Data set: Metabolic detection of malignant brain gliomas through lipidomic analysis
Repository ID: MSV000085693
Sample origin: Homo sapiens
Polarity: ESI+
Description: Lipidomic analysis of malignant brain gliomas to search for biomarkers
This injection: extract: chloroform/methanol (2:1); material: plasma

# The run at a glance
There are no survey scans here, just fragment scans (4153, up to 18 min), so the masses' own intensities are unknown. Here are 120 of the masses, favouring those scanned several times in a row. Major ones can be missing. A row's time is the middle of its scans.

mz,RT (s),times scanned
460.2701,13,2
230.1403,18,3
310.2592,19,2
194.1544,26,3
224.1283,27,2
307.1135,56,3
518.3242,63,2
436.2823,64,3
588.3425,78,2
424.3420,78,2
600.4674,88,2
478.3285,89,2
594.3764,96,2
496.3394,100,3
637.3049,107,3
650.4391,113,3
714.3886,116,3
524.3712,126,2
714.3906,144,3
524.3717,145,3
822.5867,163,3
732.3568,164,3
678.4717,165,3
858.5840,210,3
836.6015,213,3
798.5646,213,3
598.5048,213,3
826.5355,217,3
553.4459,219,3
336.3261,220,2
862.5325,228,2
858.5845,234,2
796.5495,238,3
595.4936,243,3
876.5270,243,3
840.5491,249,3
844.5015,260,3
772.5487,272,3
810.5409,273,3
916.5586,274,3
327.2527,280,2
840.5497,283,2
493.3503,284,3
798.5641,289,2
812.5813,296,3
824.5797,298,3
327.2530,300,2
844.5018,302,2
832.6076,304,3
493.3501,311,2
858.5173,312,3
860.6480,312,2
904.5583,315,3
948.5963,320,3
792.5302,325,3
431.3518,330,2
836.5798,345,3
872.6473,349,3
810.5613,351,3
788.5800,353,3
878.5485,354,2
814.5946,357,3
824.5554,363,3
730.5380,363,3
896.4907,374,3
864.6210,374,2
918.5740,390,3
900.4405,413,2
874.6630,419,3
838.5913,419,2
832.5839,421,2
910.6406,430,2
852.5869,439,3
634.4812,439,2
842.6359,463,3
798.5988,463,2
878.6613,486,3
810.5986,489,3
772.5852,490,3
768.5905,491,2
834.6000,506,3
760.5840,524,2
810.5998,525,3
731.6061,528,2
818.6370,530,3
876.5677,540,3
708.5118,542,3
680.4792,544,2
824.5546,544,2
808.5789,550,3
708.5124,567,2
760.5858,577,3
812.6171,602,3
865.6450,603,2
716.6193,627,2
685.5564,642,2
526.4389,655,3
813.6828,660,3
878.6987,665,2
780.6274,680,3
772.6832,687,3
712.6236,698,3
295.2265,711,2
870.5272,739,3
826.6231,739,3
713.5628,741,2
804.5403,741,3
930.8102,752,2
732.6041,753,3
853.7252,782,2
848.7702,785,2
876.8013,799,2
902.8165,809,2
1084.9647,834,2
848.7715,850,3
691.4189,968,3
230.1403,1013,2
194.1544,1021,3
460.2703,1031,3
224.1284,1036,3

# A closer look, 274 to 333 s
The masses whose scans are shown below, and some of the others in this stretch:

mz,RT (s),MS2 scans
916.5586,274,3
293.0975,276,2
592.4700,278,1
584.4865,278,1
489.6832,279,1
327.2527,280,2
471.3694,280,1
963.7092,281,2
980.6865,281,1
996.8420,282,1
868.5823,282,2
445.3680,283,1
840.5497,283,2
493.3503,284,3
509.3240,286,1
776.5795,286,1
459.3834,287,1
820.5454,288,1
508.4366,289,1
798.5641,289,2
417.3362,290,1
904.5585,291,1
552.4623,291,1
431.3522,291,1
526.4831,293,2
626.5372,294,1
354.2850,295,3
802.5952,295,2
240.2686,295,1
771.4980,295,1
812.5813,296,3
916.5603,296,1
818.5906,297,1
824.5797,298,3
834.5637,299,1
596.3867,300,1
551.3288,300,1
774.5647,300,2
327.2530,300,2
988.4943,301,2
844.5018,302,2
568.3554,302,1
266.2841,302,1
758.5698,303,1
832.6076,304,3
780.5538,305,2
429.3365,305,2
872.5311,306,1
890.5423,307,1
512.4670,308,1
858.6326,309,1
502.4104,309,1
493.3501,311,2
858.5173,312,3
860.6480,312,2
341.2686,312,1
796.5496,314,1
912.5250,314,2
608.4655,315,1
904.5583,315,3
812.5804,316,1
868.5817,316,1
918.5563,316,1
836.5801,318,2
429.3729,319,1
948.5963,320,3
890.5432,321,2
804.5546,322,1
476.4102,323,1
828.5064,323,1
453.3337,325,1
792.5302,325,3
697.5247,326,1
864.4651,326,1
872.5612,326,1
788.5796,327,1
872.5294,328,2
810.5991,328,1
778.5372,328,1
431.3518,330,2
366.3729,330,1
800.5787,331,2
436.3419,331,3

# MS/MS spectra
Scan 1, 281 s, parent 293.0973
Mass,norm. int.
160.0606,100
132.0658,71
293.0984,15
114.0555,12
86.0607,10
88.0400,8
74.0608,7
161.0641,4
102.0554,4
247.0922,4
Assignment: [M+H]+ of EDTA (C10H16N2O8); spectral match. O=C(O)CN(CCN(CC(=O)O)CC(=O)O)CC(=O)O Regioisomers cannot be ruled out by MS2. Belongs to Organic acids and derivatives > Carboxylic acids and derivatives.
Peak assignments:
74.0608 = C3H8NO+
86.0607 = C4H8NO+
88.0400 = C3H6NO2+
102.0554 = C4H8NO2+
114.0555 = C5H8NO2+
132.0658 = C5H10NO3+
160.0606 = C6H10NO4+
247.0922 = C9H15N2O6+ loss of CH2O2
293.0984 = C10H17N2O8+ precursor

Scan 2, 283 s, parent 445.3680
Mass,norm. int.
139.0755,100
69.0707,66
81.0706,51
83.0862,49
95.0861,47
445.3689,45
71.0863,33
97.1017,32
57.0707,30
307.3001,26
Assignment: Ion formula C29H49O3+; adduct and structure open.
Peak assignments:
57.0707 = C4H9+
69.0707 = C5H9+
71.0863 = C5H11+
81.0706 = C6H9+
83.0862 = C6H11+
95.0861 = C7H11+
97.1017 = C7H13+
139.0755 = C8H11O2+
307.3001 = C21H39O+
445.3689 = C29H49O3+ precursor

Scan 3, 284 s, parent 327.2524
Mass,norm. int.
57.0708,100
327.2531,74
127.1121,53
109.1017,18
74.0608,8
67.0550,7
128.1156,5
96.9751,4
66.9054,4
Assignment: Ion formula C19H35O4+; adduct and structure open. Possibly formed in the source.
Peak assignments:
57.0708 = C4H9+
67.0550 = C5H7+
109.1017 = C8H13+
127.1121 = C8H15O+
327.2531 = C19H35O4+ precursor

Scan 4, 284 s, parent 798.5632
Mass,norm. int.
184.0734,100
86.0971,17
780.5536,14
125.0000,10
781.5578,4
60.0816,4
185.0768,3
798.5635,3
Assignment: Lipid PC 36:4;O (C44H80NO9P, [M+H]+); chains and positions are not fixed.
Peak assignments:
86.0971 = C5H12N+
125.0000 = C2H6O4P+
780.5536 = C44H79NO8P+ loss of H2O
798.5635 = C44H81NO9P+ precursor

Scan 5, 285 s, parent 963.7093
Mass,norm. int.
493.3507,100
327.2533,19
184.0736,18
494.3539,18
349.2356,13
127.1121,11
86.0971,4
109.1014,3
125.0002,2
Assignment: Ion formula C54H100NaO12+; adduct and structure open. Class: Glycerolipids.
Peak assignments:
127.1121 = C8H15O+
349.2356 = C19H34NaO4+

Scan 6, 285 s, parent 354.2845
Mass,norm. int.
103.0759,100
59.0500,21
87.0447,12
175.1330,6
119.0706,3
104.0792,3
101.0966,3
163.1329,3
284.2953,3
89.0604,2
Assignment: Ion C17H40NO6+, likely [M+NH4]+ of C17H36O6; structure open. Class: Organooxygen compounds.
Ranked candidates for C17H36O6 [M+NH4]+:
CCCCOCCOCCOCOCCOCCOCCCC 42%
not listed 58%
Peak assignments:
59.0500 = C3H7O+
87.0447 = C4H7O2+
103.0759 = C5H11O2+
175.1330 = C9H19O3+

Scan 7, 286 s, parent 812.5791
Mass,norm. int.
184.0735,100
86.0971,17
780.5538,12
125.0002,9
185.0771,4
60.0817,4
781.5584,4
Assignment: Ion formula probably C45H83NO9P+.
Peak assignments:
86.0971 = C5H12N+
125.0002 = C2H6O4P+
780.5538 = C44H79NO8P+ loss of CH4O

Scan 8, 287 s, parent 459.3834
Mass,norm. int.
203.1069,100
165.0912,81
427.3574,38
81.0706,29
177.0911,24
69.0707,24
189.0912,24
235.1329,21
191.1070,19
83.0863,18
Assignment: Ion formula C30H51O3+; adduct and structure open.
Peak assignments:
69.0707 = C5H9+
81.0706 = C6H9+
83.0863 = C6H11+
165.0912 = C10H13O2+
177.0911 = C11H13O2+
189.0912 = C12H13O2+
191.1070 = C12H15O2+
203.1069 = C13H15O2+
235.1329 = C14H19O3+
427.3574 = C29H47O2+ loss of CH4O

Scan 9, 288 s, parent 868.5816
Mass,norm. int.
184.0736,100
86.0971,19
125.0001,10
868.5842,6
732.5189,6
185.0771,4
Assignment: Formula only (level 4): ion C51H83NO8P+; adduct uncertain.
Peak assignments:
86.0971 = C5H12N+
125.0001 = C2H6O4P+
868.5842 = C51H83NO8P+ precursor

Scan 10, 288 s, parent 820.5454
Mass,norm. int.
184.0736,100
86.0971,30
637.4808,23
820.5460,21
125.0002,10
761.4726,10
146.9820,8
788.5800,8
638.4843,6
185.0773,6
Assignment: Appears at about the same time as scan 4, and the two masses fit one molecule, C44H80NO9P, as [M+H]+ there and [M+Na]+ here. That would make the ion C44H80NNaO9P+.
Peak assignments:
86.0971 = C5H12N+
146.9820 = C2H5NaO4P+
761.4726 = C41H71NaO9P+ loss of C3H9N
820.5460 = C44H80NNaO9P+ precursor

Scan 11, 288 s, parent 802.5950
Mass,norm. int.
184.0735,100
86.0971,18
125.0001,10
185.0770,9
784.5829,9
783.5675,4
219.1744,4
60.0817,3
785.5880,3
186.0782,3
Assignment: Lipid PC 36:2;O (C44H84NO9P, [M+H]+); chains and positions are not fixed.
Peak assignments:
86.0971 = C5H12N+
125.0001 = C2H6O4P+

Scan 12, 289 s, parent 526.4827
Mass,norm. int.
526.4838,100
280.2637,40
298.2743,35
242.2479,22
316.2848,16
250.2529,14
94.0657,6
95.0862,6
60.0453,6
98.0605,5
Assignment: Ion formula C32H64NO4+; adduct and structure open.
Peak assignments:
60.0453 = C2H6NO+
94.0657 = C6H8N+
95.0862 = C7H11+
98.0605 = C5H8NO+
242.2479 = C15H32NO+
250.2529 = C17H32N+
280.2637 = C18H34NO+
298.2743 = C18H36NO2+
316.2848 = C18H38NO3+
526.4838 = C32H64NO4+ precursor

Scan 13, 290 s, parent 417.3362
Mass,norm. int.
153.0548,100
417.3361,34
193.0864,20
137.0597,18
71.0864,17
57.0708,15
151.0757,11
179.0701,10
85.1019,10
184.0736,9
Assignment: Ion formula C27H45O3+; adduct and structure open.
Peak assignments:
57.0708 = C4H9+
71.0864 = C5H11+
85.1019 = C6H13+
137.0597 = C8H9O2+
151.0757 = C9H11O2+
153.0548 = C8H9O3+
179.0701 = C10H11O3+
193.0864 = C11H13O3+
417.3361 = C27H45O3+ precursor

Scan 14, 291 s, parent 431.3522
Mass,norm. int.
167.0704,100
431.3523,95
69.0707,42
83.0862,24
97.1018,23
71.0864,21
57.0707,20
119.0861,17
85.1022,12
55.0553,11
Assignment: Ion formula C28H47O3+; adduct and structure open.
Peak assignments:
55.0553 = C4H7+
57.0707 = C4H9+
69.0707 = C5H9+
71.0864 = C5H11+
83.0862 = C6H11+
85.1022 = C6H13+
97.1018 = C7H13+
119.0861 = C9H11+
167.0704 = C9H11O3+
431.3523 = C28H47O3+ precursor

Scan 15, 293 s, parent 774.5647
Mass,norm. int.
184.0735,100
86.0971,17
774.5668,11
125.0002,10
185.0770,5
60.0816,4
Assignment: Ion formula C42H81NO9P+; adduct and structure open. Class: Glycerophospholipids.
Peak assignments:
86.0971 = C5H12N+
125.0002 = C2H6O4P+
774.5668 = C42H81NO9P+ precursor

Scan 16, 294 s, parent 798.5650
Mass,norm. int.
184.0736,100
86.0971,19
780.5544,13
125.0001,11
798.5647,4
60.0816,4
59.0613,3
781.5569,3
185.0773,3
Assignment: Lipid PC 36:4;O (C44H80NO9P, [M+H]+); chains and positions are not fixed.
Peak assignments:
86.0971 = C5H12N+
125.0001 = C2H6O4P+
780.5544 = C44H79NO8P+ loss of H2O
798.5647 = C44H81NO9P+ precursor

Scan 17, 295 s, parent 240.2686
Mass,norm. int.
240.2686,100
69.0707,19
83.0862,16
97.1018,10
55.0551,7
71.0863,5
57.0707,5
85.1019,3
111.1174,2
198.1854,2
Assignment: Ion formula C16H34N+; adduct and structure open.
Peak assignments:
55.0551 = C4H7+
57.0707 = C4H9+
69.0707 = C5H9+
71.0863 = C5H11+
83.0862 = C6H11+
85.1019 = C6H13+
97.1018 = C7H13+
111.1174 = C8H15+
240.2686 = C16H34N+ precursor

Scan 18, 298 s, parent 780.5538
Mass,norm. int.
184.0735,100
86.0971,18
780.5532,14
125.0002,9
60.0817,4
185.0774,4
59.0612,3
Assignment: phosphatidylcholine; PC 36:5; C44H78NO8P; [M+H]+. Only the total of carbons and double bonds is known.
Peak assignments:
86.0971 = C5H12N+
125.0002 = C2H6O4P+
780.5532 = C44H79NO8P+ precursor

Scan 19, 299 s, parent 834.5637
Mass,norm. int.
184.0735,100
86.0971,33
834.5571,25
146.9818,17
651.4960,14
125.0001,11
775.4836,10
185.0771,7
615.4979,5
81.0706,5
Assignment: Ion formula C45H82NNaO9P+; adduct and structure open. Class: Glycerophospholipids. This ion alone may not settle the call.
Peak assignments:
81.0706 = C6H9+
86.0971 = C5H12N+
146.9818 = C2H5NaO4P+
834.5571 = C45H82NNaO9P+ precursor

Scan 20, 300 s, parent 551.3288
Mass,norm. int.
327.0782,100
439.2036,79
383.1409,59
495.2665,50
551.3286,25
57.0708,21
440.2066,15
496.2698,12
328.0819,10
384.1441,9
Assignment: Ion formula C34H48O4P+; adduct and structure open. Class: Organic phosphoric acids and derivatives.
Peak assignments:
57.0708 = C4H9+
327.0782 = C18H16O4P+
383.1409 = C22H24O4P+
439.2036 = C26H32O4P+
495.2665 = C30H40O4P+ loss of C4H8
551.3286 = C34H48O4P+ precursor

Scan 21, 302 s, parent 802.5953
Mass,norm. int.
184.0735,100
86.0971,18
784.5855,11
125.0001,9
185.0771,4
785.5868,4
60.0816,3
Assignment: Lipid PC 36:2;O (C44H84NO9P, [M+H]+); chains and positions are not fixed.
Peak assignments:
86.0971 = C5H12N+
125.0001 = C2H6O4P+
784.5855 = C44H83NO8P+ loss of H2O

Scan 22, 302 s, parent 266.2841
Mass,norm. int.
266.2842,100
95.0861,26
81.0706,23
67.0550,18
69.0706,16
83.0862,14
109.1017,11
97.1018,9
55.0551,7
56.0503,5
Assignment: Ion formula C18H36N+; adduct and structure open.
Peak assignments:
55.0551 = C4H7+
56.0503 = C3H6N+
67.0550 = C5H7+
69.0706 = C5H9+
81.0706 = C6H9+
83.0862 = C6H11+
95.0861 = C7H11+
97.1018 = C7H13+
109.1017 = C8H13+
266.2842 = C18H36N+ precursor

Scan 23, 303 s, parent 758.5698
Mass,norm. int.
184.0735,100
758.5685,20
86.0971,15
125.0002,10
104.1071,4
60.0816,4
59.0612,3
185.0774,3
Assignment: Fragments are those of a phosphatidylcholine. Mass fits PC 34:2, C42H80NO8P, as [M+H]+. Only the total of carbons and double bonds is known.
Peak assignments:
86.0971 = C5H12N+
125.0002 = C2H6O4P+
758.5685 = C42H81NO8P+ precursor

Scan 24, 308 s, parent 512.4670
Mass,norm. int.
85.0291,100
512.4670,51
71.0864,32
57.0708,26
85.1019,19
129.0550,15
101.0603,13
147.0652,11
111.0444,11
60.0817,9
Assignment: Lipid: CAR 24:0 (C31H61NO4, [M+H]+).
Peak assignments:
57.0708 = C4H9+
60.0817 = C3H10N+
71.0864 = C5H11+
85.0291 = C4H5O2+
85.1019 = C6H13+
101.0603 = C5H9O2+
111.0444 = C6H7O2+
129.0550 = C6H9O3+
147.0652 = C6H11O4+
512.4670 = C31H62NO4+ precursor

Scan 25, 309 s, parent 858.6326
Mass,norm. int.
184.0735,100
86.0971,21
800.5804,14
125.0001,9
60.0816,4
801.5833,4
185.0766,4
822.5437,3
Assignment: Level 4: C51H89NO7P+.
Peak assignments:
86.0971 = C5H12N+
125.0001 = C2H6O4P+

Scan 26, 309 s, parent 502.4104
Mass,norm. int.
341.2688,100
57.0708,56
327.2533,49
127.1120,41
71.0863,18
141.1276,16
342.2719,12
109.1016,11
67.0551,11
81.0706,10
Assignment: Ion C28H56NO6+, likely [M+NH4]+ of C28H52O6; structure open. Class: Glycerolipids.
Peak assignments:
57.0708 = C4H9+
67.0551 = C5H7+
71.0863 = C5H11+
81.0706 = C6H9+
109.1016 = C8H13+
127.1120 = C8H15O+
141.1276 = C9H17O+
327.2533 = C19H35O4+
341.2688 = C20H37O4+

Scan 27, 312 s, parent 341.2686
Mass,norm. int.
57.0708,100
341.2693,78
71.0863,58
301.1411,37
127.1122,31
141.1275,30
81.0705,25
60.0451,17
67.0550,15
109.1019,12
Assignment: Ion formula C20H37O4+; adduct and structure open.
Peak assignments:
57.0708 = C4H9+
67.0550 = C5H7+
71.0863 = C5H11+
81.0705 = C6H9+
109.1019 = C8H13+
127.1122 = C8H15O+
141.1275 = C9H17O+
341.2693 = C20H37O4+ precursor

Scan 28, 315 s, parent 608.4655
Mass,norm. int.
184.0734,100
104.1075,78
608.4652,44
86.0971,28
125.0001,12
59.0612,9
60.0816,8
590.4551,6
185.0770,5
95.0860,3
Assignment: Fragments are those of a lysophosphatidylcholine. Mass fits LPC 24:0, C32H66NO7P, as [M+H]+.
Peak assignments:
60.0816 = C3H10N+
86.0971 = C5H12N+
104.1075 = C5H14NO+
125.0001 = C2H6O4P+
590.4551 = C32H65NO6P+ loss of H2O
608.4652 = C32H67NO7P+ precursor

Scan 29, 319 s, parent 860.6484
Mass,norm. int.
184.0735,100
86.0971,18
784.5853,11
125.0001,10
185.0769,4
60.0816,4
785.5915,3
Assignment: Ion formula C51H91NO7P+; adduct and structure open. Class: Glycerophospholipids.
Peak assignments:
86.0971 = C5H12N+
125.0001 = C2H6O4P+

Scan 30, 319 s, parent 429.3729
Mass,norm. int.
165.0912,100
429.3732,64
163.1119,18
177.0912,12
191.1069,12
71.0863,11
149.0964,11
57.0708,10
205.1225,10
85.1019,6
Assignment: Ion formula C29H49O2+; adduct and structure open. Class: Prenol lipids.
Peak assignments:
57.0708 = C4H9+
71.0863 = C5H11+
85.1019 = C6H13+
149.0964 = C10H13O+
163.1119 = C11H15O+
165.0912 = C10H13O2+
177.0912 = C11H13O2+
191.1069 = C12H15O2+
205.1225 = C13H17O2+
429.3732 = C29H49O2+ precursor

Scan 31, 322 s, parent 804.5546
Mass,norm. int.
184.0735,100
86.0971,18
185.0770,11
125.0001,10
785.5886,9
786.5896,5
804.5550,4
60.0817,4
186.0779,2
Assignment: [M+H]+ of PC 38:7, C46H78NO8P (rule-based lipid annotation). Only the total of carbons and double bonds is known.
Peak assignments:
86.0971 = C5H12N+
125.0001 = C2H6O4P+
804.5550 = C46H79NO8P+ precursor

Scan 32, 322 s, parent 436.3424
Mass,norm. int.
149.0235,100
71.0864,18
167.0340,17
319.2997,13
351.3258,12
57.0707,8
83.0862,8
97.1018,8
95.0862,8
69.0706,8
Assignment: Ion C26H46NO4+, likely [M+NH4]+ of C26H42O4; structure open. Class: Benzene and substituted derivatives.
Ranked candidates for C26H42O4 [M+NH4]+:
bis(3,5,5-trimethylhexyl) benzene-1,4-dicarboxylate, CC(CCOC(=O)c1ccc(C(=O)OCCC(C)CC(C)(C)C)cc1)CC(C)(C)C 6%
bis(3,5,5-trimethylhexyl) benzene-1,3-dicarboxylate, CC(CCOC(=O)c1cccc(C(=O)OCCC(C)CC(C)(C)C)c1)CC(C)(C)C 4%
bis(2,6-dimethylheptyl) benzene-1,3-dicarboxylate, CC(C)CCCC(C)COC(=O)c1cccc(C(=O)OCC(C)CCCC(C)C)c1 3%
not listed 87%
Peak assignments:
57.0707 = C4H9+
69.0706 = C5H9+
71.0864 = C5H11+
83.0862 = C6H11+
95.0862 = C7H11+
97.1018 = C7H13+
149.0235 = C8H5O3+
167.0340 = C8H7O4+
319.2997 = C22H39O+
351.3258 = C23H43O2+ loss of C3H3NO2

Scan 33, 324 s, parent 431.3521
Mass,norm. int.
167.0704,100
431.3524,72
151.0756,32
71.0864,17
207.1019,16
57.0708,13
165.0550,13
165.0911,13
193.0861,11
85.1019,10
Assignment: Ion formula C28H47O3+; adduct and structure open. Class: Prenol lipids.
Peak assignments:
57.0708 = C4H9+
71.0864 = C5H11+
85.1019 = C6H13+
151.0756 = C9H11O2+
165.0550 = C9H9O3+
165.0911 = C10H13O2+
167.0704 = C9H11O3+
193.0861 = C11H13O3+
207.1019 = C12H15O3+
431.3524 = C28H47O3+ precursor

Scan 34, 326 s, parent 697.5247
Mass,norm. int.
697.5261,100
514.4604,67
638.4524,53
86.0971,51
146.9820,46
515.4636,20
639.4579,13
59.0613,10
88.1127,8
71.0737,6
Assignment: Lipid SM 32:1;O2 (C37H75N2O6P, [M+Na]+); chains and positions are not fixed.
Peak assignments:
59.0613 = C2H7N2+
86.0971 = C5H12N+
88.1127 = C5H14N+
146.9820 = C2H5NaO4P+
514.4604 = C32H61NNaO2+
638.4524 = C34H66NNaO6P+ loss of C3H9N
697.5261 = C37H75N2NaO6P+ precursor

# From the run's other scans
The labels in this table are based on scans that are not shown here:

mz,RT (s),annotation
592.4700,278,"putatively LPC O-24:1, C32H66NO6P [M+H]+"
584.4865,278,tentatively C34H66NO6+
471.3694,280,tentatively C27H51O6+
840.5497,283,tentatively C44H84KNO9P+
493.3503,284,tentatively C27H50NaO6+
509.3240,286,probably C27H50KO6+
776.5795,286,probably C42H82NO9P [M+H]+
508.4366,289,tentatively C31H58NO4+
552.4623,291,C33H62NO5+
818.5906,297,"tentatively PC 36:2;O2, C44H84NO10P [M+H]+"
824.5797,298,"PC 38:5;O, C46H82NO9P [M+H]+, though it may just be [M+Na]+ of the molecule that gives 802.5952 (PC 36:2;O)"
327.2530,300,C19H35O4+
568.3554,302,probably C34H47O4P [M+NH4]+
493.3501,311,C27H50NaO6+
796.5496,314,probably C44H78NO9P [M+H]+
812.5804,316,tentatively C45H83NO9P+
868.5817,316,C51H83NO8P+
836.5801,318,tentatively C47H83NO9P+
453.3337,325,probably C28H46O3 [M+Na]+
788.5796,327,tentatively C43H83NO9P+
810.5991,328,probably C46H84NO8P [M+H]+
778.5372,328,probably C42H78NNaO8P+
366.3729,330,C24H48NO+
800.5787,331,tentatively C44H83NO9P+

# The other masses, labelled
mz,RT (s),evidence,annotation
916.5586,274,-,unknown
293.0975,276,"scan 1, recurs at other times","putatively EDTA, C10H16N2O8 [M+H]+, usually a lab contaminant (perhaps background, or a peak's tail)"
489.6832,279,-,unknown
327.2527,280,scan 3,C19H35O4+
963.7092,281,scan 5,C54H100NaO12+
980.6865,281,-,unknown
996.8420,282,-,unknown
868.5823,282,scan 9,C51H83NO8P+
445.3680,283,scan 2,C29H49O3+
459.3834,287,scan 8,C30H51O3+
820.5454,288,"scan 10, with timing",probably [M+Na]+ of the molecule that gives 798.5641 (PC 36:4;O)
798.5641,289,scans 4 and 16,"PC 36:4;O, C44H80NO9P [M+H]+"
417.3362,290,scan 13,C27H45O3+
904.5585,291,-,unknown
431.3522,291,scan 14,C28H47O3+
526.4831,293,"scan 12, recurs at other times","C32H64NO4+ (perhaps background, or a peak's tail)"
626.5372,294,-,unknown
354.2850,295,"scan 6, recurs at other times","probably C17H36O6 [M+NH4]+ (perhaps background, or a peak's tail)"
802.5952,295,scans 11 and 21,"PC 36:2;O, C44H84NO9P [M+H]+"
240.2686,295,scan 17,C16H34N+
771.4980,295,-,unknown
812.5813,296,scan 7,tentatively C45H83NO9P+
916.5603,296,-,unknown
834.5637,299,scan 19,probably C45H82NNaO9P+
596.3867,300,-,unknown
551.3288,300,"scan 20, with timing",probably [M+H]+ of the molecule that gives 568.3554 (C34H47O4P)
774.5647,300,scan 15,C42H81NO9P+
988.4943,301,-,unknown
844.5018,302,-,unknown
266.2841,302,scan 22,C18H36N+
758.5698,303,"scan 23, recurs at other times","PC 34:2, C42H80NO8P [M+H]+ (perhaps background, or a peak's tail)"
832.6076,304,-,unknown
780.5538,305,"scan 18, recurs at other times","PC 36:5, C44H78NO8P [M+H]+ (perhaps background, or a peak's tail)"
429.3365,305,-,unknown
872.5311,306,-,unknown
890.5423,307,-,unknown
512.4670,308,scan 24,"CAR 24:0, C31H61NO4 [M+H]+"
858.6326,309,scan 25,C51H89NO7P+
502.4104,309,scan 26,probably C28H52O6 [M+NH4]+
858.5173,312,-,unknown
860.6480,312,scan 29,C51H91NO7P+
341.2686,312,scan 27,C20H37O4+
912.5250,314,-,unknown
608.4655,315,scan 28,"LPC 24:0, C32H66NO7P [M+H]+"
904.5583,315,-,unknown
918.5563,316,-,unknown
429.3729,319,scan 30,C29H49O2+
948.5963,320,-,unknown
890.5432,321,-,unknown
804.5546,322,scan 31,"PC 38:7, C46H78NO8P [M+H]+"
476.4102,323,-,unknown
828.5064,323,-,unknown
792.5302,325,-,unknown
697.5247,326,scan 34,"SM 32:1;O2, C37H75N2O6P [M+Na]+"
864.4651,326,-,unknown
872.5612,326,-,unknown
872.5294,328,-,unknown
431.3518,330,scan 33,C28H47O3+
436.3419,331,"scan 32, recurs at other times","probably C26H42O4 [M+NH4]+ (perhaps background, or a peak's tail)"

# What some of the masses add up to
- At 289 s, 2 masses probably come from one molecule, PC 36:4;O (C44H80NO9P): 798.5641 [M+H]+ and 820.5454 [M+Na]+.
- At 302 s, 2 masses probably come from one molecule, C34H47O4P: 568.3554 [M+NH4]+ and 551.3288 [M+H]+.